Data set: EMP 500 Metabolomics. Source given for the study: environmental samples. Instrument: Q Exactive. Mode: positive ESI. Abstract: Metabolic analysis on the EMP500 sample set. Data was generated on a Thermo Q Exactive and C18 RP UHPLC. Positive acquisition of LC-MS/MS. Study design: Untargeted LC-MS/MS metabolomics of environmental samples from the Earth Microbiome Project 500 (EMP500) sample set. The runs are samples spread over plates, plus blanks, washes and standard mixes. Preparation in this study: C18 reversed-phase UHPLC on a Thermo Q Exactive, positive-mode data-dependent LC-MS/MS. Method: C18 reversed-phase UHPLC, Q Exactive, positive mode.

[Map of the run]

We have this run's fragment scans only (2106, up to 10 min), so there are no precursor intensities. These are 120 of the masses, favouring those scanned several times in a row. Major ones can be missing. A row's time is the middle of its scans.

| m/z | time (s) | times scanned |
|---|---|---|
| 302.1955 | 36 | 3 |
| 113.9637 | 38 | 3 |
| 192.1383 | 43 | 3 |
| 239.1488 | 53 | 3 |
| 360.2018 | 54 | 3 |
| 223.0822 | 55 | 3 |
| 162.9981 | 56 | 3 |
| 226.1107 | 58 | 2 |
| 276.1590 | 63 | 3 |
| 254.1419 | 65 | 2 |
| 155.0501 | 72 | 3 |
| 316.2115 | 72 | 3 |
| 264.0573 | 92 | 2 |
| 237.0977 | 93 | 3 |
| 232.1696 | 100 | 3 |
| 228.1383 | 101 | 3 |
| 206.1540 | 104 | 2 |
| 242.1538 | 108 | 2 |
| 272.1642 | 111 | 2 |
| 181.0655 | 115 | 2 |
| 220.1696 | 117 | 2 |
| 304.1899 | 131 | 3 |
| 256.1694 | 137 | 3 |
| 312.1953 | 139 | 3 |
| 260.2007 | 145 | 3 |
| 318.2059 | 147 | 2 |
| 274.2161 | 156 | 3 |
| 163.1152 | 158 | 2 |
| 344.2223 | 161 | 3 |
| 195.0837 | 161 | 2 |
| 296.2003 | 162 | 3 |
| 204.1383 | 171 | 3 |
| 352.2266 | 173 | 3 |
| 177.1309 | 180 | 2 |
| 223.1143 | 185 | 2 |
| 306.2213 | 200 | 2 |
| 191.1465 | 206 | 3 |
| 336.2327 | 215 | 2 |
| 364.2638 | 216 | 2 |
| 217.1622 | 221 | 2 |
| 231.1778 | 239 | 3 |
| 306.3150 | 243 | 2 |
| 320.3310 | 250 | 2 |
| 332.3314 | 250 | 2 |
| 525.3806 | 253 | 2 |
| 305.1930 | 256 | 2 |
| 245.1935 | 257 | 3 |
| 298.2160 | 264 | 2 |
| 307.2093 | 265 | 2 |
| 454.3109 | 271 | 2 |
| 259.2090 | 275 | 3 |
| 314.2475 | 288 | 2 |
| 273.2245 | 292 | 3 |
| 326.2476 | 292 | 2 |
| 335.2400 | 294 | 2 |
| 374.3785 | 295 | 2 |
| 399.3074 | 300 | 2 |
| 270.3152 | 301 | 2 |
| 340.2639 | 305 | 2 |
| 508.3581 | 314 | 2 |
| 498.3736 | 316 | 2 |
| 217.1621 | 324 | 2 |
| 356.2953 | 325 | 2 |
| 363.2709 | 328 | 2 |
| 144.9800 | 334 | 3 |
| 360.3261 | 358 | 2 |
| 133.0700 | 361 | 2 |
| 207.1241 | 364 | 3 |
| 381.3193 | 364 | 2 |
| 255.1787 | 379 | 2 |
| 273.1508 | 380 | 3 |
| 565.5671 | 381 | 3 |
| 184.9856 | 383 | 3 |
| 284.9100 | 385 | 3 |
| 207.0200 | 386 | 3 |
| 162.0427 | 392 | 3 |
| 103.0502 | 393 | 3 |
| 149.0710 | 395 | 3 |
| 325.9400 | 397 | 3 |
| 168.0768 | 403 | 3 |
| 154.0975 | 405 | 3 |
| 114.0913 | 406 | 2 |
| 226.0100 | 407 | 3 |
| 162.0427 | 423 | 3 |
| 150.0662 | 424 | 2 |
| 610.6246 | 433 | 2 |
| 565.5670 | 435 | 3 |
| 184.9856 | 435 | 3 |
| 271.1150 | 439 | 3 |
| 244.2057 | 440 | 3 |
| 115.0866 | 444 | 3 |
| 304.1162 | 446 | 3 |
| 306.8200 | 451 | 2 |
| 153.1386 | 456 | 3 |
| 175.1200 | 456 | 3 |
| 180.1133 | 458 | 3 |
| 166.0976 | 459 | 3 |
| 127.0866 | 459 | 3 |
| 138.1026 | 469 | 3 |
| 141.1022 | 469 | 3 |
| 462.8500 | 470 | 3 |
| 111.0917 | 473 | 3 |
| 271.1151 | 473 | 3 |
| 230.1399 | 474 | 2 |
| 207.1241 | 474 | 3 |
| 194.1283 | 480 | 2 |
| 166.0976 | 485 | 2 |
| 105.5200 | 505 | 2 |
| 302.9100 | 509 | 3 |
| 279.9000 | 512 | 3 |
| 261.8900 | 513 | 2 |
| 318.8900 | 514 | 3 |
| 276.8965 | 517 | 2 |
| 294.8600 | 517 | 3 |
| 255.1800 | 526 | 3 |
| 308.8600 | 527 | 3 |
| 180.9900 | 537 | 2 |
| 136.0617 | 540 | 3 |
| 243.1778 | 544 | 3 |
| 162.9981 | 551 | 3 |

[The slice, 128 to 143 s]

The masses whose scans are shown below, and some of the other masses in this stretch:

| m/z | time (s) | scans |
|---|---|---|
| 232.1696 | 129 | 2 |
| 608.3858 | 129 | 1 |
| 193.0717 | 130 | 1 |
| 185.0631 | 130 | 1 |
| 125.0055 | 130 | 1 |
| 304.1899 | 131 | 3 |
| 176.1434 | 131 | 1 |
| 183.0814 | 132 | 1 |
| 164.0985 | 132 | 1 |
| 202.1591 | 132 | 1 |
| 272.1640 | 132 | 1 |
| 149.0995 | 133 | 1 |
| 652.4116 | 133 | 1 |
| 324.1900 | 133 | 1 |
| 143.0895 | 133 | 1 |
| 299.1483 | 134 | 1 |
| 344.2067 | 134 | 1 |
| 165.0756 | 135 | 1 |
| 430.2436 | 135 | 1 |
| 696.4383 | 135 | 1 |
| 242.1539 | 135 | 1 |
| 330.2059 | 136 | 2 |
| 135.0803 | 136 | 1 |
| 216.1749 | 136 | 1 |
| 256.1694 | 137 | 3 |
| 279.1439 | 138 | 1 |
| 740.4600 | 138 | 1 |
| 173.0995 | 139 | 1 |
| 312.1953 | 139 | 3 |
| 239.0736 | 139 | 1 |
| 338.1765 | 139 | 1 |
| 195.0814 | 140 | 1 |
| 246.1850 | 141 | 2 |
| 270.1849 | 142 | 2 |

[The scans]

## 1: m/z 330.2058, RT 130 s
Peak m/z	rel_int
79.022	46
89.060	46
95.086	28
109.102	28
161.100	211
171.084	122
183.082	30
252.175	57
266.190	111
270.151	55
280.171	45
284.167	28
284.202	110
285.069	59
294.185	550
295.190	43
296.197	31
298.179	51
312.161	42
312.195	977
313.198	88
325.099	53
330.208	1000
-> Likely formula C20H27NO3 ([M+H]+, ion C20H28NO3+).
Assigned peaks:
- 330.208 precursor
- 312.195 C20H26NO2+ loss of H2O
- 298.179 C19H24NO2+ loss of CH4O
- 294.185 C20H24NO+ loss of 2 H2O
- 284.202 C19H26NO+ loss of CH2O2
- 280.171 C19H22NO+
- 270.151 C17H20NO2+ loss of C3H8O
- 266.190 C19H24N+ loss of CH2O2 + H2O
- 252.175 C18H22N+ loss of C2H6O3

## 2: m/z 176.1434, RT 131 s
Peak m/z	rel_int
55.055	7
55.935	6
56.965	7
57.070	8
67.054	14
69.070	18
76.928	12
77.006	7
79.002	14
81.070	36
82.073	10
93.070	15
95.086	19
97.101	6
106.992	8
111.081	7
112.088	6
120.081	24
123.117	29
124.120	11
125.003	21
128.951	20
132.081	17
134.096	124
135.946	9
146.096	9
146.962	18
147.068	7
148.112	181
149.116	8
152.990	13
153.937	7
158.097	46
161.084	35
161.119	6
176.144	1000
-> Ion formula C12H18N+; adduct and structure open.
Assigned peaks:
- 176.144 precursor
- 148.112 C10H14N+ loss of C2H4
- 146.096 C10H12N+ loss of C2H6
- 134.096 C9H12N+ loss of C3H6
- 132.081 C9H10N+ loss of C3H8
- 123.117 C9H15+ loss of C3H3N
- 120.081 C8H10N+ loss of C4H8
- 95.086 C7H11+ loss of C5H7N
- 93.070 C7H9+ loss of C5H9N
- 81.070 C6H9+ loss of C6H9N
- 69.070 C5H9+
- 67.054 C5H7+
- 57.070 C4H9+

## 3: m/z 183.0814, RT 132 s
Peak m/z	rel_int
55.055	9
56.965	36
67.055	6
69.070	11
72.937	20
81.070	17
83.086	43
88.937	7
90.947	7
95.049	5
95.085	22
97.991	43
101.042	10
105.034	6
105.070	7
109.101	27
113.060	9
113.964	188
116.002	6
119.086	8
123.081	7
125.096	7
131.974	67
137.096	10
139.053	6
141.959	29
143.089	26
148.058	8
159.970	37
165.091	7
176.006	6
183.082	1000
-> Ion formula C8H16NaOS+; adduct and structure open. Another ion of the same compound would help confirm this.

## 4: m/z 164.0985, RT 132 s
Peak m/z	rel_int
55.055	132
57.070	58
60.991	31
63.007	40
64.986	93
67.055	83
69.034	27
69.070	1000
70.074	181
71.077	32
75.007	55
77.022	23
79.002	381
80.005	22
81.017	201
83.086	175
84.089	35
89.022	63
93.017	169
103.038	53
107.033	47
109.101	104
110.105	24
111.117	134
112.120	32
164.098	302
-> Not annotated.

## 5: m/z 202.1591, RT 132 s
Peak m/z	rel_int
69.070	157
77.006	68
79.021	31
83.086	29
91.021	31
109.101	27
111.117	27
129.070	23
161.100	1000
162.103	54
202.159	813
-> Ion formula C14H20N+; adduct and structure open. A better scan would help confirm this.

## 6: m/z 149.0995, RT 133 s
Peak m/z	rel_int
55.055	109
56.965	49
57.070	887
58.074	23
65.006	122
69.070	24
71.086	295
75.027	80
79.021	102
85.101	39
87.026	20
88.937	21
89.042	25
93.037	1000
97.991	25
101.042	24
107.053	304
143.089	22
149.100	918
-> Likely formula C7H16OS ([M+H]+, ion C7H17OS+).
Assigned peaks:
- 149.100 precursor
- 107.053 C4H11OS+ loss of C3H6
- 93.037 C3H9OS+ loss of C4H8
- 79.021 C2H7OS+ loss of C5H10
- 75.027 C3H7S+ loss of C4H10O
- 71.086 C5H11+ loss of C2H6OS
- 65.006 CH5OS+ loss of C6H12
- 57.070 C4H9+ loss of C3H8OS
- 55.055 C4H7+

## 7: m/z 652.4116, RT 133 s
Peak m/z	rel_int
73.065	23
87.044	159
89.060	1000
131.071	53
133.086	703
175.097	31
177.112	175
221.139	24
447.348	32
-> Formula C28H58O15, ion [M+NH4]+. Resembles HO-PEG14-OH (C(COCCOCCOCCOCCOCCOCCOCCOCCOCCO)OCCOCCOCCOCCO) but not peak for peak; possibly an isomer.
Assigned peaks:
- 221.139 C10H21O5+
- 177.112 C8H17O4+
- 175.097 C8H15O4+
- 133.086 C6H13O3+
- 131.071 C6H11O3+
- 89.060 C4H9O2+
- 87.044 C4H7O2+
- 73.065 C4H9O+

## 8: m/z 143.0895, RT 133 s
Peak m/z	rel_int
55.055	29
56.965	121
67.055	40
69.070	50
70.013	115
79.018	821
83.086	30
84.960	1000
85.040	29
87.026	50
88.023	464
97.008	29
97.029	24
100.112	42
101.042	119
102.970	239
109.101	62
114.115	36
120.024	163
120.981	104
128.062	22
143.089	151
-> Ion formula probably C8H15S+. Another ion of the same compound would help confirm this. Much of the strong signal is not assigned to this ion.

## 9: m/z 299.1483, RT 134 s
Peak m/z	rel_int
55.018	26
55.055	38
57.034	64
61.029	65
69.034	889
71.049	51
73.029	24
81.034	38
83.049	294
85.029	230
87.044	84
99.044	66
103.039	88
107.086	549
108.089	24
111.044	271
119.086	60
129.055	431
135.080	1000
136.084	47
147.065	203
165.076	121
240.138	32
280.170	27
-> Likely formula C15H22O6 ([M+H]+, ion C15H23O6+).
Structure candidates for C15H22O6 [M+H]+, most likely first:
- Cc1ccc(C2OCC(O)C(C(O)C(O)CO)O2)cc1C: 0.14
- Cc1ccc(C2OC(CO)C(O)C(C(O)CO)O2)cc1C: 0.11
- Cc1ccc(C2OCC(O)C(C(O)C(O)CO)O2)c(C)c1: 0.05
- none of these: 0.70
Assigned peaks:
- 165.076 C6H13O5+
- 147.065 C6H11O4+
- 135.080 C9H11O+
- 129.055 C6H9O3+
- 119.086 C9H11+
- 111.044 C6H7O2+
- 107.086 C8H11+
- 103.039 C4H7O3+
- 99.044 C5H7O2+
- 87.044 C4H7O2+
- 85.029 C4H5O2+
- 83.049 C5H7O+
- 71.049 C4H7O+
- 69.034 C4H5O+
- 61.029 C2H5O2+
- 57.034 C3H5O+

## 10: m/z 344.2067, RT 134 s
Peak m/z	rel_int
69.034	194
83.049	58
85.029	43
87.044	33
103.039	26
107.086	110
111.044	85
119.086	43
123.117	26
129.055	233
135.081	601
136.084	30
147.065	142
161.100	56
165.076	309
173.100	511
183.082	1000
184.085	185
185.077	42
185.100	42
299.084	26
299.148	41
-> Ion formula probably C17H30NO6+. A better scan would help confirm this.
Assigned peaks:
- 299.148 C15H23O6+ loss of C2H7N
- 183.082 C13H11O+
- 165.076 C6H13O5+
- 147.065 C6H11O4+
- 135.081 C9H11O+
- 129.055 C6H9O3+
- 119.086 C9H11+
- 111.044 C6H7O2+
- 107.086 C8H11+
- 85.029 C4H5O2+
- 83.049 C5H7O+
- 69.034 C4H5O+

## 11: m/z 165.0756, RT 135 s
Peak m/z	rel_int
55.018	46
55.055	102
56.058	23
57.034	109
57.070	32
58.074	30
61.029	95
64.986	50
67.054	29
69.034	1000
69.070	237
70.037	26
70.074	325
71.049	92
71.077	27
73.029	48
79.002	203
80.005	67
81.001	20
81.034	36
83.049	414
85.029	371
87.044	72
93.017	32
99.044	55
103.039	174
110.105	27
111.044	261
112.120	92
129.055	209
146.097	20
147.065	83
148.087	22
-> Ion formula C6H13O5+; adduct and structure open.
Assigned peaks:
- 147.065 C6H11O4+ loss of H2O
- 129.055 C6H9O3+ loss of 2 H2O
- 111.044 C6H7O2+ loss of 3 H2O
- 103.039 C4H7O3+ loss of C2H6O2
- 99.044 C5H7O2+
- 87.044 C4H7O2+ loss of C2H6O3
- 85.029 C4H5O2+
- 83.049 C5H7O+
- 73.029 C3H5O2+ loss of C3H8O3
- 71.049 C4H7O+ loss of C2H6O4
- 69.070 C5H9+ loss of CH4O5
- 69.034 C4H5O+
- 61.029 C2H5O2+
- 57.034 C3H5O+
- 55.055 C4H7+
- 55.018 C3H3O+

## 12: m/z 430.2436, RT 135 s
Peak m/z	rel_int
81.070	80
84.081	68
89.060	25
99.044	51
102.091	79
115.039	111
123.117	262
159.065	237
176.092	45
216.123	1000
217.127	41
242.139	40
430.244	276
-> Likely COC(=O)CCC(=O)OCCN1C(C)(C)CC(OC(=O)CCC(=O)OC)CC1(C)C (C21H35NO8, [M+H]+).
Structure candidates for C21H35NO8 [M+H]+, most likely first:
- COC(=O)CCC(=O)OCCN1C(C)(C)CC(OC(=O)CCC(=O)OC)CC1(C)C: 0.78
- none of these: 0.22
Assigned peaks:
- 430.244 precursor
- 216.123 C10H18NO4+
- 176.092 C7H14NO4+
- 159.065 C7H11O4+
- 123.117 C9H15+
- 115.039 C5H7O3+
- 102.091 C5H12NO+
- 99.044 C5H7O2+
- 84.081 C5H10N+ tetrahydropyridinium (piperidine type)
- 81.070 C6H9+

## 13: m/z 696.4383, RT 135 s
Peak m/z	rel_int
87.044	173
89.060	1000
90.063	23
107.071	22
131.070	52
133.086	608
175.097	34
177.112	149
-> Likely HO-PEG15-OH, OCCOCCOCCOCCOCCOCCOCCOCCOCCOCCOCCOCCOCCOCCOCCO (C30H62O16, [M+NH4]+). Class: Organooxygen compounds.
Structure candidates for C30H62O16 [M+NH4]+, most likely first:
- HO-PEG15-OH, OCCOCCOCCOCCOCCOCCOCCOCCOCCOCCOCCOCCOCCOCCOCCO: 0.89
- none of these: 0.11
Assigned peaks:
- 177.112 C8H17O4+
- 133.086 C6H13O3+
- 131.070 C6H11O3+
- 89.060 C4H9O2+
- 87.044 C4H7O2+

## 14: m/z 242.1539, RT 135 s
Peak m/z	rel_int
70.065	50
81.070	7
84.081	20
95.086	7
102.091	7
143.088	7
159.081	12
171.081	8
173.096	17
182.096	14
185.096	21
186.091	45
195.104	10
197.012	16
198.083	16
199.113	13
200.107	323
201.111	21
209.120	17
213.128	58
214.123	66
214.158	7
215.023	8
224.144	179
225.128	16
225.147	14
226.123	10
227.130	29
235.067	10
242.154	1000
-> Ion formula C16H20NO+; adduct and structure open.
Assigned peaks:
- 242.154 precursor
- 225.128 C16H17O+ loss of NH3
- 224.144 C16H18N+ loss of H2O
- 214.123 C14H16NO+ loss of C2H4
- 213.128 C15H17O+ loss of CH3N
- 200.107 C13H14NO+ loss of C3H6
- 199.113 C14H15O+ loss of C2H5N
- 186.091 C12H12NO+ loss of C4H8
- 185.096 C13H13O+ loss of C3H7N
- 182.096 C13H12N+ loss of C3H8O
- 173.096 C12H13O+ loss of C4H7N
- 84.081 C5H10N+
- 70.065 C4H8N+

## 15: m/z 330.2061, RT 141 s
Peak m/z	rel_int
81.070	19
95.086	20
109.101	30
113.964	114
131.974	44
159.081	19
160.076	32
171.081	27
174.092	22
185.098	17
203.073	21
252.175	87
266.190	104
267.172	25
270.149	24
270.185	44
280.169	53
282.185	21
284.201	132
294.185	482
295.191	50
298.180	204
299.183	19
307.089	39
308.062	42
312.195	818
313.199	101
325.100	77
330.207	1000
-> Likely formula C20H27NO3 ([M+H]+, ion C20H28NO3+).
Assigned peaks:
- 330.207 precursor
- 312.195 C20H26NO2+ loss of H2O
- 298.180 C19H24NO2+ loss of CH4O
- 294.185 C20H24NO+ loss of 2 H2O
- 284.201 C19H26NO+ loss of CH2O2
- 280.169 C19H22NO+
- 270.185 C18H24NO+ loss of C2H4O2
- 266.190 C19H24N+ loss of CH2O2 + H2O
- 252.175 C18H22N+ loss of C2H6O3

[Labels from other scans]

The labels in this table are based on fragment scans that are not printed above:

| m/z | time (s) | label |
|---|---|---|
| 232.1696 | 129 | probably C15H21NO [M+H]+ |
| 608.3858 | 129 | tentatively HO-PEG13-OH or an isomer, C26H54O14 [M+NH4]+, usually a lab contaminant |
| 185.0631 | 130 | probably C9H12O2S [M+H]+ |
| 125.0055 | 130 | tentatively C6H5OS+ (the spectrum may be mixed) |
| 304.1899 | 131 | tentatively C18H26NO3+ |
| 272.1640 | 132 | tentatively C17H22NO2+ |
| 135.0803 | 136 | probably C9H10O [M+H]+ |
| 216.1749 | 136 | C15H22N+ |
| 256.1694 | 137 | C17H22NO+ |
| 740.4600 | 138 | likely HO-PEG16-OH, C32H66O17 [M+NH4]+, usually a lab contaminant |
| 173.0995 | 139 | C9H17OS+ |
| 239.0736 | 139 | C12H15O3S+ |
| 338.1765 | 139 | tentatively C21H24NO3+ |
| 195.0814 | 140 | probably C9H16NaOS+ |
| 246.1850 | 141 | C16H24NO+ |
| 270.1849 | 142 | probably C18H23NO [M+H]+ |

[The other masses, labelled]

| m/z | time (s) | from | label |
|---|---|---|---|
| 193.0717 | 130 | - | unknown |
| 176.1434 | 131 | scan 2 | C12H18N+ |
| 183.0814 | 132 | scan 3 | probably C8H16NaOS+ |
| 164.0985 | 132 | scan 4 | unknown |
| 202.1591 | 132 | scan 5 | probably C14H20N+ |
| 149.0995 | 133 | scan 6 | probably C7H16OS [M+H]+ |
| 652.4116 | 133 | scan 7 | tentatively HO-PEG14-OH or an isomer, C28H58O15 [M+NH4]+, usually a lab contaminant |
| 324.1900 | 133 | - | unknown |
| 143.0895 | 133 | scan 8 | tentatively C8H15S+ (the spectrum may be mixed) |
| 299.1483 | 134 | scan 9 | probably C15H22O6 [M+H]+ |
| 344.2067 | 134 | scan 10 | tentatively C17H30NO6+ |
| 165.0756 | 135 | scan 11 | C6H13O5+ |
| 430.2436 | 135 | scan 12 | likely COC(=O)CCC(=O)OCCN1C(C)(C)CC(OC(=O)CCC(=O)OC)CC1(C)C, C21H35NO8 [M+H]+, usually a lab contaminant |
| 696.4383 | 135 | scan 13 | likely HO-PEG15-OH, C30H62O16 [M+NH4]+, usually a lab contaminant |
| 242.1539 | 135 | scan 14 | C16H20NO+ |
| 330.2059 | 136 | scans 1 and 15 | probably C20H27NO3 [M+H]+ |
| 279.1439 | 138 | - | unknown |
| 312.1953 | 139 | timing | probably [M+H-H2O]+ of the molecule that gives 330.2059 (C20H27NO3) |

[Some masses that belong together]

- At 136 s, 2 masses probably come from one molecule, C20H27NO3: 330.2059 [M+H]+ and 312.1953 [M+H-H2O]+.